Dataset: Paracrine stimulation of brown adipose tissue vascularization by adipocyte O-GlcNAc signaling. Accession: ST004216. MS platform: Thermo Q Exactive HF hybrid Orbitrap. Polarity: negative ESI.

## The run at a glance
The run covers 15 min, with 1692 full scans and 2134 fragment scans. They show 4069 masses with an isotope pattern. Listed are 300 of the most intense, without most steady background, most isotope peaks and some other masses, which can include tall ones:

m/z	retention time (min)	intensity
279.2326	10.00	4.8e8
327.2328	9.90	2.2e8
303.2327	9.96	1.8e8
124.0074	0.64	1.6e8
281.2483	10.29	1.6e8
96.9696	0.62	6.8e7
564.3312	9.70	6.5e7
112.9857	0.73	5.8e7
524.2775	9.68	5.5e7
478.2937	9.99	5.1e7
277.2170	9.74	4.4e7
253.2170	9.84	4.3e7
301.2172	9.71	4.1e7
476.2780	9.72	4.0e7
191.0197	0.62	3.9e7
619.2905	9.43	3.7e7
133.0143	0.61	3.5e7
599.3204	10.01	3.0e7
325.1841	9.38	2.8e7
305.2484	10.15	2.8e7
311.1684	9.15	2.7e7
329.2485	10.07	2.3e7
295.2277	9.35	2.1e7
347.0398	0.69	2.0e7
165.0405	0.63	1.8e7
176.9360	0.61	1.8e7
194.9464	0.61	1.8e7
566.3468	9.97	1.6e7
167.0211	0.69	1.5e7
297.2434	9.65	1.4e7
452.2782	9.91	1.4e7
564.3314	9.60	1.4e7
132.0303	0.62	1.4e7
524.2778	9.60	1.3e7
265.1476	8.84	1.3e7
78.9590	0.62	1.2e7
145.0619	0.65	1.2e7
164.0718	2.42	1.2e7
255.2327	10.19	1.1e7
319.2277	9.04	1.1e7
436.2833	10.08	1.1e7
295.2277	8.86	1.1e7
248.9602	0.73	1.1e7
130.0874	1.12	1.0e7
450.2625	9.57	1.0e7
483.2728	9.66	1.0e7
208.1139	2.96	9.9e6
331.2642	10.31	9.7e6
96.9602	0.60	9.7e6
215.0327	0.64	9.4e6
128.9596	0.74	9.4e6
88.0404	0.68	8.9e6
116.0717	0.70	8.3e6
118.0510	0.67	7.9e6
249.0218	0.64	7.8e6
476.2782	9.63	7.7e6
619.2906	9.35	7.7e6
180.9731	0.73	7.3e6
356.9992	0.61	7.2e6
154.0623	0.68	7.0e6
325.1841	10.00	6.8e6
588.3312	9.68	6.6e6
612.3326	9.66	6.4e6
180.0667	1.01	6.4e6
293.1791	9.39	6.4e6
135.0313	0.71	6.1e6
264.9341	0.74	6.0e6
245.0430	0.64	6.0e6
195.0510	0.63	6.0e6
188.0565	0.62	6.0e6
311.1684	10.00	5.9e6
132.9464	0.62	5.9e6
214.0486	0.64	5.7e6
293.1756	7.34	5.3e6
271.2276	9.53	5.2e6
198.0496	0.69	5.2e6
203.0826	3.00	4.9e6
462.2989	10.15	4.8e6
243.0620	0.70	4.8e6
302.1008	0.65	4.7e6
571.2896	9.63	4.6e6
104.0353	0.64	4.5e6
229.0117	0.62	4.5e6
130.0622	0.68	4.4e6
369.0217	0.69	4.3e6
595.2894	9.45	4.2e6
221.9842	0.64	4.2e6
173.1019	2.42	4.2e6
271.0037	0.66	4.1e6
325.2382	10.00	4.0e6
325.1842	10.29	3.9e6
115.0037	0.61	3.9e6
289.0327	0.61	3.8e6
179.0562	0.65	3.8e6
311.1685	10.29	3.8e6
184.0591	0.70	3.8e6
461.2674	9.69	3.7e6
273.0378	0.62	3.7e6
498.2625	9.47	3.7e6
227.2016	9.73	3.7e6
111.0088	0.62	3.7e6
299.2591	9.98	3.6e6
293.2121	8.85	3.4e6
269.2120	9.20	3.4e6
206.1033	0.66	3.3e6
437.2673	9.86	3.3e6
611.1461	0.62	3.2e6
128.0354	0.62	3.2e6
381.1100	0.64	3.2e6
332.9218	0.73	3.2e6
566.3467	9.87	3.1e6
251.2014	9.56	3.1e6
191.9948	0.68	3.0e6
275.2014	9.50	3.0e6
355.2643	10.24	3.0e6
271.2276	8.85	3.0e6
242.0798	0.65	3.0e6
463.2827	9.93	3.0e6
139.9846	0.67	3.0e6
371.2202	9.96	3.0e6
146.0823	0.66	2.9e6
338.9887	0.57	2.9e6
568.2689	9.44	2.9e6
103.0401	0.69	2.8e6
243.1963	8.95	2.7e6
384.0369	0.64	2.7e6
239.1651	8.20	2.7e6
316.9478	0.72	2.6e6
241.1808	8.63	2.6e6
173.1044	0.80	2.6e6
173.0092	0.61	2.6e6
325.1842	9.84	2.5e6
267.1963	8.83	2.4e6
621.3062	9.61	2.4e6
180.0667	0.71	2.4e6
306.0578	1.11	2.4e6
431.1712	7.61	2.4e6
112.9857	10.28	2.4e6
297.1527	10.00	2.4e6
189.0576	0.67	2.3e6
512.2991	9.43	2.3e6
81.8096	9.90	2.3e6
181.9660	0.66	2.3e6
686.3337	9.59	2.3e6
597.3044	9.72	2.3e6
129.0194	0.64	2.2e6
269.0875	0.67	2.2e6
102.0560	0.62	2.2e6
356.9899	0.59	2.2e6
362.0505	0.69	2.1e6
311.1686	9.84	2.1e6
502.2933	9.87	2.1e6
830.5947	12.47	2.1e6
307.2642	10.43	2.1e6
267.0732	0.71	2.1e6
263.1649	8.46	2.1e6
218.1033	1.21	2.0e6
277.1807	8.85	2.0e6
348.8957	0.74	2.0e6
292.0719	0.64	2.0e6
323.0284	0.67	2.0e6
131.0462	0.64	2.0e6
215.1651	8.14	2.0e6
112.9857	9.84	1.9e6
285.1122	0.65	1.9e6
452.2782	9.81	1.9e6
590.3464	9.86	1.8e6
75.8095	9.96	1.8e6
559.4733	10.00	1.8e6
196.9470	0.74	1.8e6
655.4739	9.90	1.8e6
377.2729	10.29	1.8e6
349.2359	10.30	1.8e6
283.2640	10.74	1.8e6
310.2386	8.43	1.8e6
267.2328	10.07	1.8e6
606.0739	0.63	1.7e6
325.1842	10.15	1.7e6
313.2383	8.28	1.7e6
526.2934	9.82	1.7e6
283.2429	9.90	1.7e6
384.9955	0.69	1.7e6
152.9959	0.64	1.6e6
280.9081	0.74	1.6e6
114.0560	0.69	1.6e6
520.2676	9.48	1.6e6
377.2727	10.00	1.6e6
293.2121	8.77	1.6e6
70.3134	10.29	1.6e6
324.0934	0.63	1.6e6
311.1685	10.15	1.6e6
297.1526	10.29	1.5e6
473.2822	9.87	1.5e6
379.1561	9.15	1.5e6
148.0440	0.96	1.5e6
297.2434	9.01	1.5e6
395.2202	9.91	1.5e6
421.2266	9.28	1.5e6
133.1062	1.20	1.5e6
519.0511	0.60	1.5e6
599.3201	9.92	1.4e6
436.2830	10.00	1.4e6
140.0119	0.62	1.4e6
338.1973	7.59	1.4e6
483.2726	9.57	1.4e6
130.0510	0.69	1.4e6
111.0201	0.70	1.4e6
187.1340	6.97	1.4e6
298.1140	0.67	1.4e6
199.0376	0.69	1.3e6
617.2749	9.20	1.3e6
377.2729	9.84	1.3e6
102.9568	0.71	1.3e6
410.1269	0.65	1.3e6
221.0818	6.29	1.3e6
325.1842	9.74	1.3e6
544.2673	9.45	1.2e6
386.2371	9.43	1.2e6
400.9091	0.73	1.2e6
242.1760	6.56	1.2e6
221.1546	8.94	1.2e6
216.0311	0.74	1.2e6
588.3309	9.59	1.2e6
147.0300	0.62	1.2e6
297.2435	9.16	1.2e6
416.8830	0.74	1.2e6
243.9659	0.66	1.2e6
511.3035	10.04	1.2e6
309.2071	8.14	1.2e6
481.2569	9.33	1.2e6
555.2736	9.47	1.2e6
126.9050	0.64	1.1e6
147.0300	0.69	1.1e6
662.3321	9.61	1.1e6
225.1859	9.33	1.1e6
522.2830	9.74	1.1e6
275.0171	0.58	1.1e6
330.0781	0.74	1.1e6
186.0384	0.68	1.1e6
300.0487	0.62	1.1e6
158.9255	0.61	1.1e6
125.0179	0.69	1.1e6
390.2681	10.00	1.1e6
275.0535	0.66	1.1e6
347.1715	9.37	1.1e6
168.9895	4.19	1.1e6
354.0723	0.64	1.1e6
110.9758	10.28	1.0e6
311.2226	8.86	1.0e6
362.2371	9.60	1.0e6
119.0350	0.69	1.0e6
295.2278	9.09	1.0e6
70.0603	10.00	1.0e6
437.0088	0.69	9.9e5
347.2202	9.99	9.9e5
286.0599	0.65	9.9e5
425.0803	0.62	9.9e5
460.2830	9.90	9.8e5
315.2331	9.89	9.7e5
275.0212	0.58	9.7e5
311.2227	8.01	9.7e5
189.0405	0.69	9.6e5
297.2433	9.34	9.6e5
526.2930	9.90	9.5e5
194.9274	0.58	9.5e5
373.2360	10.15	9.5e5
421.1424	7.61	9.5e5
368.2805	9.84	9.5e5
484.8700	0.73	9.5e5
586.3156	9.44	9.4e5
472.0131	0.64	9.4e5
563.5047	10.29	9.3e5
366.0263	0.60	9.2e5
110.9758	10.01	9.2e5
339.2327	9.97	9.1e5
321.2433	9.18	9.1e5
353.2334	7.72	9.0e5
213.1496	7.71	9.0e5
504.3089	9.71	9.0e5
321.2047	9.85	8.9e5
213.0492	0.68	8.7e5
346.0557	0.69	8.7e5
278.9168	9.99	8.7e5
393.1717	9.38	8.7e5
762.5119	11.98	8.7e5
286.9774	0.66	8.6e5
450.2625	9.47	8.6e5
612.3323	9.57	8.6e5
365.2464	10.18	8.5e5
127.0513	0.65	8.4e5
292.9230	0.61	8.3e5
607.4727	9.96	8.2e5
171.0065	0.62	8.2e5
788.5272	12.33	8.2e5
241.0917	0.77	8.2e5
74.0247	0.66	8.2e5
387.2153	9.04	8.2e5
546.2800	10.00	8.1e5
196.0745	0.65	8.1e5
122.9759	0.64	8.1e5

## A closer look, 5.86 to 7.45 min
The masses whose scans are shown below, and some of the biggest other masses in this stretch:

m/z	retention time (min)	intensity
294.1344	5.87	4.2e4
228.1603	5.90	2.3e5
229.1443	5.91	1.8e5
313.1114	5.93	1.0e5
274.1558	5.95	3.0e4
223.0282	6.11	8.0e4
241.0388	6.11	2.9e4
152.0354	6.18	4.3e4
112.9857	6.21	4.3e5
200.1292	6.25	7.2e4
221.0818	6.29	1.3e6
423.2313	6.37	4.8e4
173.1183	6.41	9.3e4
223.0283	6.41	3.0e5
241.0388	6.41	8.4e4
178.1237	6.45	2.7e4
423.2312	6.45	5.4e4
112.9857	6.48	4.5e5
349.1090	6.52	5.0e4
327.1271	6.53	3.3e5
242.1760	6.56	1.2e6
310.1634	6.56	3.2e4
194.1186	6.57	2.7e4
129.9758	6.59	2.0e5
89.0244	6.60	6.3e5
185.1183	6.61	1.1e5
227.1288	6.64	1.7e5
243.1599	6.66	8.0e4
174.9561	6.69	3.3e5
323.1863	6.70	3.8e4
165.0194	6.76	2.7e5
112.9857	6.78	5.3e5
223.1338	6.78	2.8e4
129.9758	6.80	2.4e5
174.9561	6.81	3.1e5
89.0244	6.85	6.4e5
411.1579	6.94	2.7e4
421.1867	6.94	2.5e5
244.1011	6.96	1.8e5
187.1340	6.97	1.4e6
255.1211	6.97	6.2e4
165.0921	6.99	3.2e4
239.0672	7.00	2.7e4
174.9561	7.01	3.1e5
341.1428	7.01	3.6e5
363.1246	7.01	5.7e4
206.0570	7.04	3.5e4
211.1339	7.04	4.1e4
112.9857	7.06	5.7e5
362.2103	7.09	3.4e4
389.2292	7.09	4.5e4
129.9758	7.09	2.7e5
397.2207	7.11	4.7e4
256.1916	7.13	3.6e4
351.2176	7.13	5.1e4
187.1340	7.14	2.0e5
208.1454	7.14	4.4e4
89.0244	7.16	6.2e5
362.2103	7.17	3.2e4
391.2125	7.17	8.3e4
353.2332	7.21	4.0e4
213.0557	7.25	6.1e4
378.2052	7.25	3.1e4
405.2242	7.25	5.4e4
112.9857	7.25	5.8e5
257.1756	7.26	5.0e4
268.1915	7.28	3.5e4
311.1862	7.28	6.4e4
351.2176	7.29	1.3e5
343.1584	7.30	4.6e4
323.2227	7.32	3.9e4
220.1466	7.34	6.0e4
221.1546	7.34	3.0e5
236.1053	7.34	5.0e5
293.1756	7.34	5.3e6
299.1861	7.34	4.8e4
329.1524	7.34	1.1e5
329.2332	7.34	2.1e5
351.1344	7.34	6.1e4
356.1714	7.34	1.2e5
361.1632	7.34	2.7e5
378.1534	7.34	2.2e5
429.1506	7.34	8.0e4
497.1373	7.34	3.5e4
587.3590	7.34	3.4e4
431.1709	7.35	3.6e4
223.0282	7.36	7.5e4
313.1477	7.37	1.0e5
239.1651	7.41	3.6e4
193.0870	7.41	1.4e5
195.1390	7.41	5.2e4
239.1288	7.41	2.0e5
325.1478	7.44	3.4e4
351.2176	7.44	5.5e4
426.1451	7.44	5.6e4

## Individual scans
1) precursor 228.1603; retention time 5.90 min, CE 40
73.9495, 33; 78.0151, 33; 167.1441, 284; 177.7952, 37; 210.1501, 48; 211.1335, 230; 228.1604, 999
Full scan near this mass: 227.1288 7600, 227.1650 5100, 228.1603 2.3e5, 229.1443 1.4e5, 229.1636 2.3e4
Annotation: Ion C12H22NO3-, likely [M-H]- of C12H23NO3; structure open. Likely class: Fatty Acyls.
Ranked candidates for C12H23NO3 [M-H]-:
- 12-amino-12-oxododecanoic acid, NC(=O)CCCCCCCCCCC(=O)O (in silico), p=17%
- none of these, p=83%
Assigned peaks:
- 228.1604 = C12H22NO3- (precursor)
- 211.1335 = C12H19O3-
- 210.1501 = C12H20NO2-
- 167.1441 = C11H19O-

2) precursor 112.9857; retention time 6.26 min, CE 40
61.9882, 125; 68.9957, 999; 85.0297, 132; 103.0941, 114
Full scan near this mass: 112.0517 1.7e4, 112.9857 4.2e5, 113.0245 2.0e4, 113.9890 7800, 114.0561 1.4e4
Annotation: The ion is C2F3O2-. Likely class: Carboxylic acids and derivatives.
Assigned peaks:
- 68.9957 = CF3-

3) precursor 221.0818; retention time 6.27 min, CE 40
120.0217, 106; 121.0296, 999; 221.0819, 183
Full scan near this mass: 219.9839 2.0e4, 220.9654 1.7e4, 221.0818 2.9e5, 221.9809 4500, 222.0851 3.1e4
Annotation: Ion C12H13O4-, likely [M-H]- of C12H14O4; structure open. Likely class: Benzene and substituted derivatives.
Assigned peaks:
- 221.0819 = C12H13O4- (precursor)
- 121.0296 = C7H5O2-
- 120.0217 = C7H4O2-•

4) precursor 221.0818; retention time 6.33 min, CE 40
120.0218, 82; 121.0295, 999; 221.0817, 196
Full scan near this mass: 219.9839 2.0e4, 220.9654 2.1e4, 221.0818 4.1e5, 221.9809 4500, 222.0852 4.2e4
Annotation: Ion C12H13O4-, likely [M-H]- of C12H14O4; structure open. Likely class: Benzene and substituted derivatives.
Assigned peaks:
- 221.0817 = C12H13O4- (precursor)
- 121.0295 = C7H5O2-

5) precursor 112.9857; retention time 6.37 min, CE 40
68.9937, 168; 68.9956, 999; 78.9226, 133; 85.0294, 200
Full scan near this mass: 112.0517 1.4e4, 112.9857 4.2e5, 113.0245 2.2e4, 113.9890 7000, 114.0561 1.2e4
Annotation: Ion C2F3O2-, likely [M-H]- of C2HF3O2; structure open. Likely class: Carboxylic acids and derivatives.
Ranked candidates for C2HF3O2 [M-H]-:
- Trifluoroacetic acid, O=C(O)C(F)(F)F, p=39%
- 2,2-difluoro-2-hydroxyacetyl fluoride, O=C(F)C(O)(F)F, p=14%
- difluoromethyl carbonofluoridate, O=C(F)OC(F)F, p=4%
- none of these, p=43%
Assigned peaks:
- 68.9956 = CF3-

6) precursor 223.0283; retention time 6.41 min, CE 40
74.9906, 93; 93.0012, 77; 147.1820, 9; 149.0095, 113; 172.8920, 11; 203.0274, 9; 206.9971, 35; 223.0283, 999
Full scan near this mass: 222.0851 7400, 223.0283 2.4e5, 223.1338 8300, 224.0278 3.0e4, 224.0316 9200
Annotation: Level 4: C7H12O6S | [M-H]-.
Assigned peaks:
- 223.0283 = C7H11O6S- (precursor)
- 206.9971 = C6H7O6S-
- 149.0095 = C4H5O6-
- 93.0012 = C2H5O2S-
- 74.9906 = C2H3OS-

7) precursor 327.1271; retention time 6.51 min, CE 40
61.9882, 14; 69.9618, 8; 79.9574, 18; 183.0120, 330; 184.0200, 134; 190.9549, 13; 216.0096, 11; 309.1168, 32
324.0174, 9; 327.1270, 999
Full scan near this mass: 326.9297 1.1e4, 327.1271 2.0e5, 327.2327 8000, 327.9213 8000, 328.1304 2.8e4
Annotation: Ion C16H23O5S-, likely [M-H]- of C16H24O5S; structure open.
Ranked candidates for C16H24O5S [M-H]-:
- 9-(4-sulfophenyl)decanoic acid, CC(CCCCCCCC(=O)O)c1ccc(S(=O)(=O)O)cc1, p=46%
- none of these, p=54%
Assigned peaks:
- 327.1270 = C16H23O5S- (precursor)
- 309.1168 = C16H21O4S-
- 184.0200 = C8H8O3S-•
- 183.0120 = C8H7O3S-

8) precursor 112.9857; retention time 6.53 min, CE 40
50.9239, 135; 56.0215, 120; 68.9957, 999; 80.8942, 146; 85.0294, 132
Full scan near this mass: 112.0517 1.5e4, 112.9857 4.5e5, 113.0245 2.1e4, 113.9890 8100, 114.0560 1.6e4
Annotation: [M-H]- of C2HF3O2; best candidate, uncertain: Trifluoroacetic acid, O=C(O)C(F)(F)F.
Ranked candidates for C2HF3O2 [M-H]-:
- Trifluoroacetic acid, O=C(O)C(F)(F)F, p=53%
- 2,2-difluoro-2-hydroxyacetyl fluoride, O=C(F)C(O)(F)F, p=11%
- 3,3,4-trifluorodioxetane, FC1OOC1(F)F, p=5%
- none of these, p=31%
Assigned peaks:
- 68.9957 = CF3-

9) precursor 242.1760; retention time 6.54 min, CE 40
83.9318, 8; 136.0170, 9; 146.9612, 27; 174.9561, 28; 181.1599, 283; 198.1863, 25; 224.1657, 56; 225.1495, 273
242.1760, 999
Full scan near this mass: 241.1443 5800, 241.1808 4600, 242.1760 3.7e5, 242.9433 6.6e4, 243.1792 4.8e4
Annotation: Ion C13H24NO3-, likely [M-H]- of C13H25NO3; structure open. Likely class: Fatty Acyls.
Ranked candidates for C13H25NO3 [M-H]-:
- 13-amino-13-oxotridecanoic acid, NC(=O)CCCCCCCCCCCC(=O)O (in silico), p=17%
- none of these, p=83%
Assigned peaks:
- 242.1760 = C13H24NO3- (precursor)
- 225.1495 = C13H21O3-
- 224.1657 = C13H22NO2-
- 198.1863 = C12H24NO-
- 181.1599 = C12H21O-

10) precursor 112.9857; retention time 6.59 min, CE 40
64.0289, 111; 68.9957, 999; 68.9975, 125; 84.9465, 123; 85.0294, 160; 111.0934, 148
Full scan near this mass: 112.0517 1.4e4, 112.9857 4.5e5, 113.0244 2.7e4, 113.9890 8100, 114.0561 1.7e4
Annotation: Ion C2F3O2-, likely [M-H]- of C2HF3O2; structure open. Likely class: Carboxylic acids and derivatives.
Ranked candidates for C2HF3O2 [M-H]-:
- Trifluoroacetic acid, O=C(O)C(F)(F)F, p=50%
- 2,2-difluoro-2-hydroxyacetyl fluoride, O=C(F)C(O)(F)F, p=10%
- 3,3,4-trifluorodioxetane, FC1OOC1(F)F, p=5%
- none of these, p=35%
Assigned peaks:
- 68.9957 = CF3-

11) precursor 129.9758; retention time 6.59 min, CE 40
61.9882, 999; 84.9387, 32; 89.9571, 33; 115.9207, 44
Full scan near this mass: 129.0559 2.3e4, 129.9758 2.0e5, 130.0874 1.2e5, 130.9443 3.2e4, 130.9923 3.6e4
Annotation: Reads as inorganic or metal-containing ion. This scan alone may not settle the call.

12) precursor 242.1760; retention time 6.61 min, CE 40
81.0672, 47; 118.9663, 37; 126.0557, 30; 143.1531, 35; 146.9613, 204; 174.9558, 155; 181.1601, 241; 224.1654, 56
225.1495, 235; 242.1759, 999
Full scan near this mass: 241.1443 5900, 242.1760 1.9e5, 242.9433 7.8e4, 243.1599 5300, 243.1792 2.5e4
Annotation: Ion C13H24NO3-, likely [M-H]- of C13H25NO3; structure open.
Ranked candidates for C13H25NO3 [M-H]-:
- 13-amino-13-oxotridecanoic acid, NC(=O)CCCCCCCCCCCC(=O)O (in silico), p=18%
- none of these, p=82%
Assigned peaks:
- 242.1759 = C13H24NO3- (precursor)
- 225.1495 = C13H21O3-
- 224.1654 = C13H22NO2-
- 181.1601 = C12H21O-
- 126.0557 = C6H8NO2-

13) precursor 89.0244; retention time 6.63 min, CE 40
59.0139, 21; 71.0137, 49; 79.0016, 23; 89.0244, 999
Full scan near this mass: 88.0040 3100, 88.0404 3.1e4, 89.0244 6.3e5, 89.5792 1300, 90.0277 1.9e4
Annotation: Ion C3H5O3-, likely [M-H]- of C3H6O3; structure open.
Ranked candidates for C3H6O3 [M-H]-:
- 2-(hydroxymethyl)oxiran-2-ol, OCC1(O)CO1, p=23%
- Dihydroxyacetone, O=C(CO)CO, p=13%
- prop-1-ene-1,1,3-triol, OCC=C(O)O (in silico), p=3%
- none of these, p=61%
Assigned peaks:
- 89.0244 = C3H5O3- (precursor)
- 71.0137 = C3H3O2-
- 59.0139 = C2H3O2-

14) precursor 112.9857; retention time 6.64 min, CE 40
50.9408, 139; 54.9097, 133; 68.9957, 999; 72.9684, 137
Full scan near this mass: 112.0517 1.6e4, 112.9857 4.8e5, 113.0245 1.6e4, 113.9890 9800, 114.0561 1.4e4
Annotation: [M-H]- of C2HF3O2; best candidate, uncertain: Trifluoroacetic acid, O=C(O)C(F)(F)F. Likely class: Carboxylic acids and derivatives.
Ranked candidates for C2HF3O2 [M-H]-:
- Trifluoroacetic acid, O=C(O)C(F)(F)F, p=53%
- 2,2-difluoro-2-hydroxyacetyl fluoride, O=C(F)C(O)(F)F, p=11%
- 3,3,4-trifluorodioxetane, FC1OOC1(F)F, p=4%
- none of these, p=32%
Assigned peaks:
- 68.9957 = CF3-

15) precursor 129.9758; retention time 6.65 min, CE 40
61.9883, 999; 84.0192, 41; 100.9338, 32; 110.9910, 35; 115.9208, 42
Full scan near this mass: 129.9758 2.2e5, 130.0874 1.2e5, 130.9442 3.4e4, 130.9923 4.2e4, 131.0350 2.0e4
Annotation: Reads as inorganic or metal-containing ion. This scan alone may not settle the call.

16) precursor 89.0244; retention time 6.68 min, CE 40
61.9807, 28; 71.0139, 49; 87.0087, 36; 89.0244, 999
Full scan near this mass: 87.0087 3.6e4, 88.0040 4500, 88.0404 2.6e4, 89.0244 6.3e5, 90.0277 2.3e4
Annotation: Ion C3H5O3-, likely [M-H]- of C3H6O3; structure open.

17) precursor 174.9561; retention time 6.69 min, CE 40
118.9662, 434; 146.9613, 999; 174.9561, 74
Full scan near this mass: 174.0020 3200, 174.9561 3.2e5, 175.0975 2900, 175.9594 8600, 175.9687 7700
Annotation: Reads as inorganic or metal-containing ion. This scan alone may not settle the call.

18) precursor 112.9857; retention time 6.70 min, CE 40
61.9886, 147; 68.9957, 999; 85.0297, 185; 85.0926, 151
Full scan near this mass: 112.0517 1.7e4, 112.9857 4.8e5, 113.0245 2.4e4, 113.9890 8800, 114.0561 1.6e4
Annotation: The ion is C2F3O2-. Likely class: Carboxylic acids and derivatives.
Assigned peaks:
- 68.9957 = CF3-

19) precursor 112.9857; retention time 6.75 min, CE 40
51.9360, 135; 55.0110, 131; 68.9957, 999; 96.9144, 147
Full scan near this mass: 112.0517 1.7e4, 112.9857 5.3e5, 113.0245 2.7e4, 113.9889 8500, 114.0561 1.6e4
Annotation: Ion C2F3O2-, likely [M-H]- of C2HF3O2; structure open. Likely class: Carboxylic acids and derivatives.
Ranked candidates for C2HF3O2 [M-H]-:
- Trifluoroacetic acid, O=C(O)C(F)(F)F, p=49%
- 2,2-difluoro-2-hydroxyacetyl fluoride, O=C(F)C(O)(F)F, p=11%
- 3,3,4-trifluorodioxetane, FC1OOC1(F)F, p=4%
- none of these, p=36%
Assigned peaks:
- 68.9957 = CF3-

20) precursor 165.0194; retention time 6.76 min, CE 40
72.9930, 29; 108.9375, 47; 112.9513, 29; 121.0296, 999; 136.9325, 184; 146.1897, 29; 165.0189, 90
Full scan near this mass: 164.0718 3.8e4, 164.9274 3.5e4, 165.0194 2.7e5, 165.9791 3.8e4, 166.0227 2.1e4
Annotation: Ion C8H5O4-, likely [M-H]- of C8H6O4; structure open.
Ranked candidates for C8H6O4 [M-H]-:
- Terephthalic acid, O=C(O)c1ccc(C(=O)O)cc1, p=33%
- none of these, p=67%
Assigned peaks:
- 165.0189 = C8H5O4- (precursor)
- 121.0296 = C7H5O2-

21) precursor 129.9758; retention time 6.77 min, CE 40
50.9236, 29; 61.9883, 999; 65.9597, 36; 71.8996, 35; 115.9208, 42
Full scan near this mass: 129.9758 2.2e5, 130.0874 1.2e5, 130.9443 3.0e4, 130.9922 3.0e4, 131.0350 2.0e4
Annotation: Reads as inorganic or metal-containing ion. This scan alone may not settle the call.

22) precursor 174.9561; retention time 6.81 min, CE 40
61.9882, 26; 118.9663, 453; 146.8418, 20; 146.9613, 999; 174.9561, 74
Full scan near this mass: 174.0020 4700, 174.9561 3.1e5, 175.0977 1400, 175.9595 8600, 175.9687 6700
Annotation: Likely calcium adduct ion: CaC3H3O6-.

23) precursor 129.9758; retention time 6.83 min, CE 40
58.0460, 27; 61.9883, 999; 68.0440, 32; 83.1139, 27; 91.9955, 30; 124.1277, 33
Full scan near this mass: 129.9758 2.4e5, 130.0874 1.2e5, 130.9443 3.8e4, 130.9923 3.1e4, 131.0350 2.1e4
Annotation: Reads as inorganic or metal-containing ion. This scan alone may not settle the call.

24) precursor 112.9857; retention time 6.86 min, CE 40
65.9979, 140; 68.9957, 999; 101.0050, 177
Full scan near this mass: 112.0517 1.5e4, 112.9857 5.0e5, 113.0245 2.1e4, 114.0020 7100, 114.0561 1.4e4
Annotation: [M-H]- of C2HF3O2; best candidate, uncertain: Trifluoroacetic acid, O=C(O)C(F)(F)F. Likely class: Carboxylic acids and derivatives.
Ranked candidates for C2HF3O2 [M-H]-:
- Trifluoroacetic acid, O=C(O)C(F)(F)F, p=53%
- 2,2-difluoro-2-hydroxyacetyl fluoride, O=C(F)C(O)(F)F, p=12%
- 3,3,4-trifluorodioxetane, FC1OOC1(F)F, p=4%
- none of these, p=31%
Assigned peaks:
- 68.9957 = CF3-

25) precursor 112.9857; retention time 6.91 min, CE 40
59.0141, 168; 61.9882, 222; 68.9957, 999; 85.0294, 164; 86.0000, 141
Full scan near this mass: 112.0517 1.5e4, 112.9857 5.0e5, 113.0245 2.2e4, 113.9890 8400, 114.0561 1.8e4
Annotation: The ion is C2F3O2-. Likely class: Carboxylic acids and derivatives.
Assigned peaks:
- 68.9957 = CF3-

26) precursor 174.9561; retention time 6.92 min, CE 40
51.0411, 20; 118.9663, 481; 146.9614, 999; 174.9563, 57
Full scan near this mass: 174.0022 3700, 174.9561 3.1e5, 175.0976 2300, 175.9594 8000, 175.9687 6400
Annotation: Reads as inorganic or metal-containing ion. This scan alone may not settle the call.

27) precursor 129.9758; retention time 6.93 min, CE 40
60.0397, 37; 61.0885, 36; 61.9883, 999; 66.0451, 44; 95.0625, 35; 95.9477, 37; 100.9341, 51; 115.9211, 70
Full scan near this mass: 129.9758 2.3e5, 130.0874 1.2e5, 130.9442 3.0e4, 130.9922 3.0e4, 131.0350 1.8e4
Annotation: Reads as inorganic or metal-containing ion. This scan alone may not settle the call.

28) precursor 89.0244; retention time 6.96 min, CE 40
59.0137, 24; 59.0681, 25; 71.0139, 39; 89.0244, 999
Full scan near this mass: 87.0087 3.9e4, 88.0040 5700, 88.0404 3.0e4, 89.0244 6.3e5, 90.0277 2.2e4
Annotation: Ion C3H5O3-, likely [M-H]- of C3H6O3; structure open.
Assigned peaks:
- 89.0244 = C3H5O3- (precursor)
- 71.0139 = C3H3O2-
- 59.0137 = C2H3O2-

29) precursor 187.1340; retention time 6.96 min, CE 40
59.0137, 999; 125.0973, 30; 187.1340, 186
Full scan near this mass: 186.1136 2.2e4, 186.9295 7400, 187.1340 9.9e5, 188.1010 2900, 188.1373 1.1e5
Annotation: The ion is C10H19O3-.
Assigned peaks:
- 187.1340 = C10H19O3- (precursor)
- 59.0137 = C2H3O2-

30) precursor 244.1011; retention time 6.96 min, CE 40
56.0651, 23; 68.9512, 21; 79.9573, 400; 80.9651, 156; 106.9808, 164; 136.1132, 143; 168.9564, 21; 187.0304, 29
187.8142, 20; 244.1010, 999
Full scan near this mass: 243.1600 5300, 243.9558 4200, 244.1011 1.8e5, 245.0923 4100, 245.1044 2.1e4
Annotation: Ion formula probably C11H18NO3S-.
Assigned peaks:
- 244.1010 = C11H18NO3S- (precursor)
- 136.1132 = C9H14N-
- 106.9808 = C2H3O3S-
- 80.9651 = HO3S-

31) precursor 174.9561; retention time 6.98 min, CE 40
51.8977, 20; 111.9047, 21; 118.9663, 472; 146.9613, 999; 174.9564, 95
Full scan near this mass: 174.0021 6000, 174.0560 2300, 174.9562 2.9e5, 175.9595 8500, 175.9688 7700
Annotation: Reads as inorganic or metal-containing ion. This scan alone may not settle the call.

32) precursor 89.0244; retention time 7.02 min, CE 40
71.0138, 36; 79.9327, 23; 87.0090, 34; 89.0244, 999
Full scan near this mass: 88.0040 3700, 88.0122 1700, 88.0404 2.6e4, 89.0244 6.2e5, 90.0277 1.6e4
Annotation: Ion C3H5O3-, likely [M-H]- of C3H6O3; structure open.

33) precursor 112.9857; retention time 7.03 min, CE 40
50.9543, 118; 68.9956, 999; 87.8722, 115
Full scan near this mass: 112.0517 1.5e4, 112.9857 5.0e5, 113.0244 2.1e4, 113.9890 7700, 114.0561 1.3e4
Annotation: [M-H]- of C2HF3O2; best candidate, uncertain: Trifluoroacetic acid, O=C(O)C(F)(F)F. Likely class: Carboxylic acids and derivatives.
Ranked candidates for C2HF3O2 [M-H]-:
- Trifluoroacetic acid, O=C(O)C(F)(F)F, p=54%
- 2,2-difluoro-2-hydroxyacetyl fluoride, O=C(F)C(O)(F)F, p=10%
- 3,3,4-trifluorodioxetane, FC1OOC1(F)F, p=4%
- none of these, p=32%
Assigned peaks:
- 68.9956 = CF3-

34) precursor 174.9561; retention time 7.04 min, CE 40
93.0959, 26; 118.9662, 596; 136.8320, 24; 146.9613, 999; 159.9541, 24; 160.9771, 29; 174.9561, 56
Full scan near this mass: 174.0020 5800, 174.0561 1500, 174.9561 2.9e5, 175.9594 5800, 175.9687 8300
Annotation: Reads as inorganic or metal-containing ion. This scan alone may not settle the call.

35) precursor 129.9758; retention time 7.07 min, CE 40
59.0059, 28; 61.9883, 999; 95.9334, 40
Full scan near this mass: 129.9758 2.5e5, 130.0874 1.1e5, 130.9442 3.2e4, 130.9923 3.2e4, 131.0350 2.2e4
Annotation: Reads as inorganic or metal-containing ion. This scan alone may not settle the call.

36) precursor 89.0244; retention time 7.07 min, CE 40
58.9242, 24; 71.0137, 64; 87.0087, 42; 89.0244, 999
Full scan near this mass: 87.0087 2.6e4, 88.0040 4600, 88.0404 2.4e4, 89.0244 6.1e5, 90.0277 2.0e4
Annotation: Ion C3H5O3-, likely [M-H]- of C3H6O3; structure open.

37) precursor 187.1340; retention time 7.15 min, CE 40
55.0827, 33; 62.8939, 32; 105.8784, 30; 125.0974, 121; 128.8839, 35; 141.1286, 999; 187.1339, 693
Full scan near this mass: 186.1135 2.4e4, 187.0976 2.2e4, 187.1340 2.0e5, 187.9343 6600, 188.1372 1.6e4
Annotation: The ion is C10H19O3-.
Assigned peaks:
- 187.1339 = C10H19O3- (precursor)
- 141.1286 = C9H17O-
- 125.0974 = C8H13O-

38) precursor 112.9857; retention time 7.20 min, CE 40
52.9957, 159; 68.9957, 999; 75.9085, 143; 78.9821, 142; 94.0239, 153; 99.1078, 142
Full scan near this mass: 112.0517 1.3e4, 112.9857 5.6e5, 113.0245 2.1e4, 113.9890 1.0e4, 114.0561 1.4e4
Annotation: Ion C2F3O2-, likely [M-H]- of C2HF3O2; structure open. Likely class: Carboxylic acids and derivatives.
Ranked candidates for C2HF3O2 [M-H]-:
- Trifluoroacetic acid, O=C(O)C(F)(F)F, p=49%
- 2,2-difluoro-2-hydroxyacetyl fluoride, O=C(F)C(O)(F)F, p=12%
- 3,3,4-trifluorodioxetane, FC1OOC1(F)F, p=4%
- none of these, p=35%
Assigned peaks:
- 68.9957 = CF3-

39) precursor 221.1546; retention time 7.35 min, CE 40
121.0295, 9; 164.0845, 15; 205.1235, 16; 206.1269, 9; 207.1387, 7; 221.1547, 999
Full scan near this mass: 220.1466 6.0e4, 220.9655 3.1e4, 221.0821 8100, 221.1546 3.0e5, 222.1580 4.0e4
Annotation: The ion is C14H21O2-. May be an in-source fragment.
Assigned peaks:
- 221.1547 = C14H21O2- (precursor)
- 207.1387 = C13H19O2-
- 205.1235 = C13H17O2-
- 164.0845 = C10H12O2-•
- 121.0295 = C7H5O2-

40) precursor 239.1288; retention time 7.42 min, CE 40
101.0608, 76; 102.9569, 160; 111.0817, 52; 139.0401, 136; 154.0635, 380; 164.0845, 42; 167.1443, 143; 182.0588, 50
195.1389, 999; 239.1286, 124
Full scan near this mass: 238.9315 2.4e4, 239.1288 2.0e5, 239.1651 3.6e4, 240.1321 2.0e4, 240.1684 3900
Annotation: Ion C13H19O4-, likely [M-H]- of C13H20O4; structure open.
Ranked candidates for C13H20O4 [M-H]-:
- CC(C)CC(=O)C1=C(O)C(CC(C)C)OC1=O, p=7%
- CC(C)(C)C(=O)C1(O)OC(=O)C=C1C(C)(C)C (in silico), p=7%
- none of these, p=86%
Assigned peaks:
- 239.1286 = C13H19O4- (precursor)
- 195.1389 = C12H19O2-
- 167.1443 = C11H19O-
- 154.0635 = C8H10O3-•
- 139.0401 = C7H7O3-
- 111.0817 = C7H11O-
- 101.0608 = C5H9O2-

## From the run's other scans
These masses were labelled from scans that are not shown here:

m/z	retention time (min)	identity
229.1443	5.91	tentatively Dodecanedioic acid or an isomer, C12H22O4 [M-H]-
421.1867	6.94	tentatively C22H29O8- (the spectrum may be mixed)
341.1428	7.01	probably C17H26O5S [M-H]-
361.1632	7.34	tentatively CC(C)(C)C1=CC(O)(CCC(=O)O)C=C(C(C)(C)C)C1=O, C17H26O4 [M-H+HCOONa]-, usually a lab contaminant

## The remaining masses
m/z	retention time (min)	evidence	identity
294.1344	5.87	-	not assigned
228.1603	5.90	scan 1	probably C12H23NO3 [M-H]-
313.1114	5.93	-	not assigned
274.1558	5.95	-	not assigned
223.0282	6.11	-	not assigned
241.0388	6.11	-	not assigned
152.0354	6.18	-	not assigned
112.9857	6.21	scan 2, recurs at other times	C2F3O2- (perhaps background, or a peak's tail)
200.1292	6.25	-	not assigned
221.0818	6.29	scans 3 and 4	probably C12H14O4 [M-H]-
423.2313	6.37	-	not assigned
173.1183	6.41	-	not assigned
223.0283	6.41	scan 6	probably C7H12O6S [M-H]-
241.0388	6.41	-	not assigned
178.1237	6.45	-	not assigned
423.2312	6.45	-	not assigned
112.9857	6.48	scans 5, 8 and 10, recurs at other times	tentatively Trifluoroacetic acid, C2HF3O2 [M-H]-, usually a lab contaminant (perhaps background, or a peak's tail)
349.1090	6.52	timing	probably [M+Na-2H]- of the molecule that gives 327.1271 (C16H24O5S)
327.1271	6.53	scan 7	probably C16H24O5S [M-H]-
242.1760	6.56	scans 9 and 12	probably C13H25NO3 [M-H]-
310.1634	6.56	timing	probably [M-H+HCOONa]- of the molecule that gives 242.1760 (C13H25NO3)
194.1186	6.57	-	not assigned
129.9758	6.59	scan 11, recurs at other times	probably an inorganic or metal-containing ion (perhaps background, or a peak's tail)
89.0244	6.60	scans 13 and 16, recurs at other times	probably C3H6O3 [M-H]- (perhaps background, or a peak's tail)
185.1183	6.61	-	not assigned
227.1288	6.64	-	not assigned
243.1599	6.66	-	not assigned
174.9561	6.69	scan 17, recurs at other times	probably an inorganic or metal-containing ion (perhaps background, or a peak's tail)
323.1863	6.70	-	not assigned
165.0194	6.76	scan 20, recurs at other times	probably C8H6O4 [M-H]- (perhaps background, or a peak's tail)
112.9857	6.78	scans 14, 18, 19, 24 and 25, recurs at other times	tentatively Trifluoroacetic acid, C2HF3O2 [M-H]-, usually a lab contaminant (perhaps background, or a peak's tail)
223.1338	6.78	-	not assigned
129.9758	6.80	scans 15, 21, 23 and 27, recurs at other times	probably an inorganic or metal-containing ion (perhaps background, or a peak's tail)
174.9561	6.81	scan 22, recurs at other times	probably a calcium adduct ion (perhaps background, or a peak's tail)
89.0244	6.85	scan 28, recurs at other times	probably C3H6O3 [M-H]- (perhaps background, or a peak's tail)
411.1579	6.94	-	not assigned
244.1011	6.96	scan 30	tentatively C11H18NO3S-
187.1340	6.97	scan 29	C10H19O3-
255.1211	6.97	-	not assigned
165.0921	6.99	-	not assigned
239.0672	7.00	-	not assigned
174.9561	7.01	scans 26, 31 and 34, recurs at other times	probably an inorganic or metal-containing ion (perhaps background, or a peak's tail)
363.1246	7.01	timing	probably [M+Na-2H]- of the molecule that gives 341.1428 (C17H26O5S)
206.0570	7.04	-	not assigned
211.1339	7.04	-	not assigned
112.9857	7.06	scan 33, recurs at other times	tentatively Trifluoroacetic acid, C2HF3O2 [M-H]-, usually a lab contaminant (perhaps background, or a peak's tail)
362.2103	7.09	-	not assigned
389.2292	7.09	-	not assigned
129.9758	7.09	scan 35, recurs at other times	probably an inorganic or metal-containing ion (perhaps background, or a peak's tail)
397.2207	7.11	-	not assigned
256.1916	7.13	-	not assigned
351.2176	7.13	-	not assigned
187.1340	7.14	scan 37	C10H19O3-
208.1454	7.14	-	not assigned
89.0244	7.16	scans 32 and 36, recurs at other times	probably C3H6O3 [M-H]- (perhaps background, or a peak's tail)
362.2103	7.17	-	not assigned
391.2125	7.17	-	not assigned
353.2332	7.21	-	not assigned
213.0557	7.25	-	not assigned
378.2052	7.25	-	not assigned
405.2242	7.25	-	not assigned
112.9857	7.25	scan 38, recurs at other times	probably C2HF3O2 [M-H]- (perhaps background, or a peak's tail)
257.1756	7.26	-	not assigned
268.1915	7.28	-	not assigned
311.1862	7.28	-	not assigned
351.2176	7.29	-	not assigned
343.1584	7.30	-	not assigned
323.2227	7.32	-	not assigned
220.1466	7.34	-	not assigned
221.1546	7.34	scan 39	C14H21O2-
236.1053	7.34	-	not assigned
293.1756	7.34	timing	probably [M-H]- of the molecule that gives 361.1632 (tentatively CC(C)(C)C1=CC(O)(CCC(=O)O)C=C(C(C)(C)C)C1=O), usually a lab contaminant
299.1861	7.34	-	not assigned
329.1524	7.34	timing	probably [M+Cl]- of the molecule that gives 361.1632 (tentatively CC(C)(C)C1=CC(O)(CCC(=O)O)C=C(C(C)(C)C)C1=O), usually a lab contaminant
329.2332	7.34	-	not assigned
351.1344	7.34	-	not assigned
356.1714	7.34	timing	probably [M+NO3]- of the molecule that gives 361.1632 (tentatively CC(C)(C)C1=CC(O)(CCC(=O)O)C=C(C(C)(C)C)C1=O), usually a lab contaminant
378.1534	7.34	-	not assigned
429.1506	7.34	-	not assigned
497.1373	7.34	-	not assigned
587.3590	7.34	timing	probably [2M-H]- of the molecule that gives 361.1632 (tentatively CC(C)(C)C1=CC(O)(CCC(=O)O)C=C(C(C)(C)C)C1=O), usually a lab contaminant
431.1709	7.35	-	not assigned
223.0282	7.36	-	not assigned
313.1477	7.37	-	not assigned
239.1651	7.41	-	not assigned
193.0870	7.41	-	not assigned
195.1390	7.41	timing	probably an in-source fragment of the molecule that gives 239.1288 (C13H20O4)
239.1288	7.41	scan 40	probably C13H20O4 [M-H]-
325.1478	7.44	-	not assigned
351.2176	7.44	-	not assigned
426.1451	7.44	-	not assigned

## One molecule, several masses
- At 6.53 min, 2 masses probably come from one molecule, C16H24O5S: 327.1271 [M-H]- and 349.1090 [M+Na-2H]-.
- At 6.56 min, 2 masses probably come from one molecule, C13H25NO3: 242.1760 [M-H]- and 310.1634 [M-H+HCOONa]-.
- At 7.01 min, 2 masses probably come from one molecule, C17H26O5S: 341.1428 [M-H]- and 363.1246 [M+Na-2H]-.
- At 7.34 min, 5 masses probably come from one molecule, tentatively CC(C)(C)C1=CC(O)(CCC(=O)O)C=C(C(C)(C)C)C1=O (C17H26O4), usually a lab contaminant: 361.1632 [M-H+HCOONa]-, 293.1756 [M-H]-, 329.1524 [M+Cl]-, 356.1714 [M+NO3]- and 587.3590 [2M-H]-.
- At 7.41 min, 2 masses probably come from one molecule, C13H20O4: 239.1288 [M-H]- and 195.1390 fragment.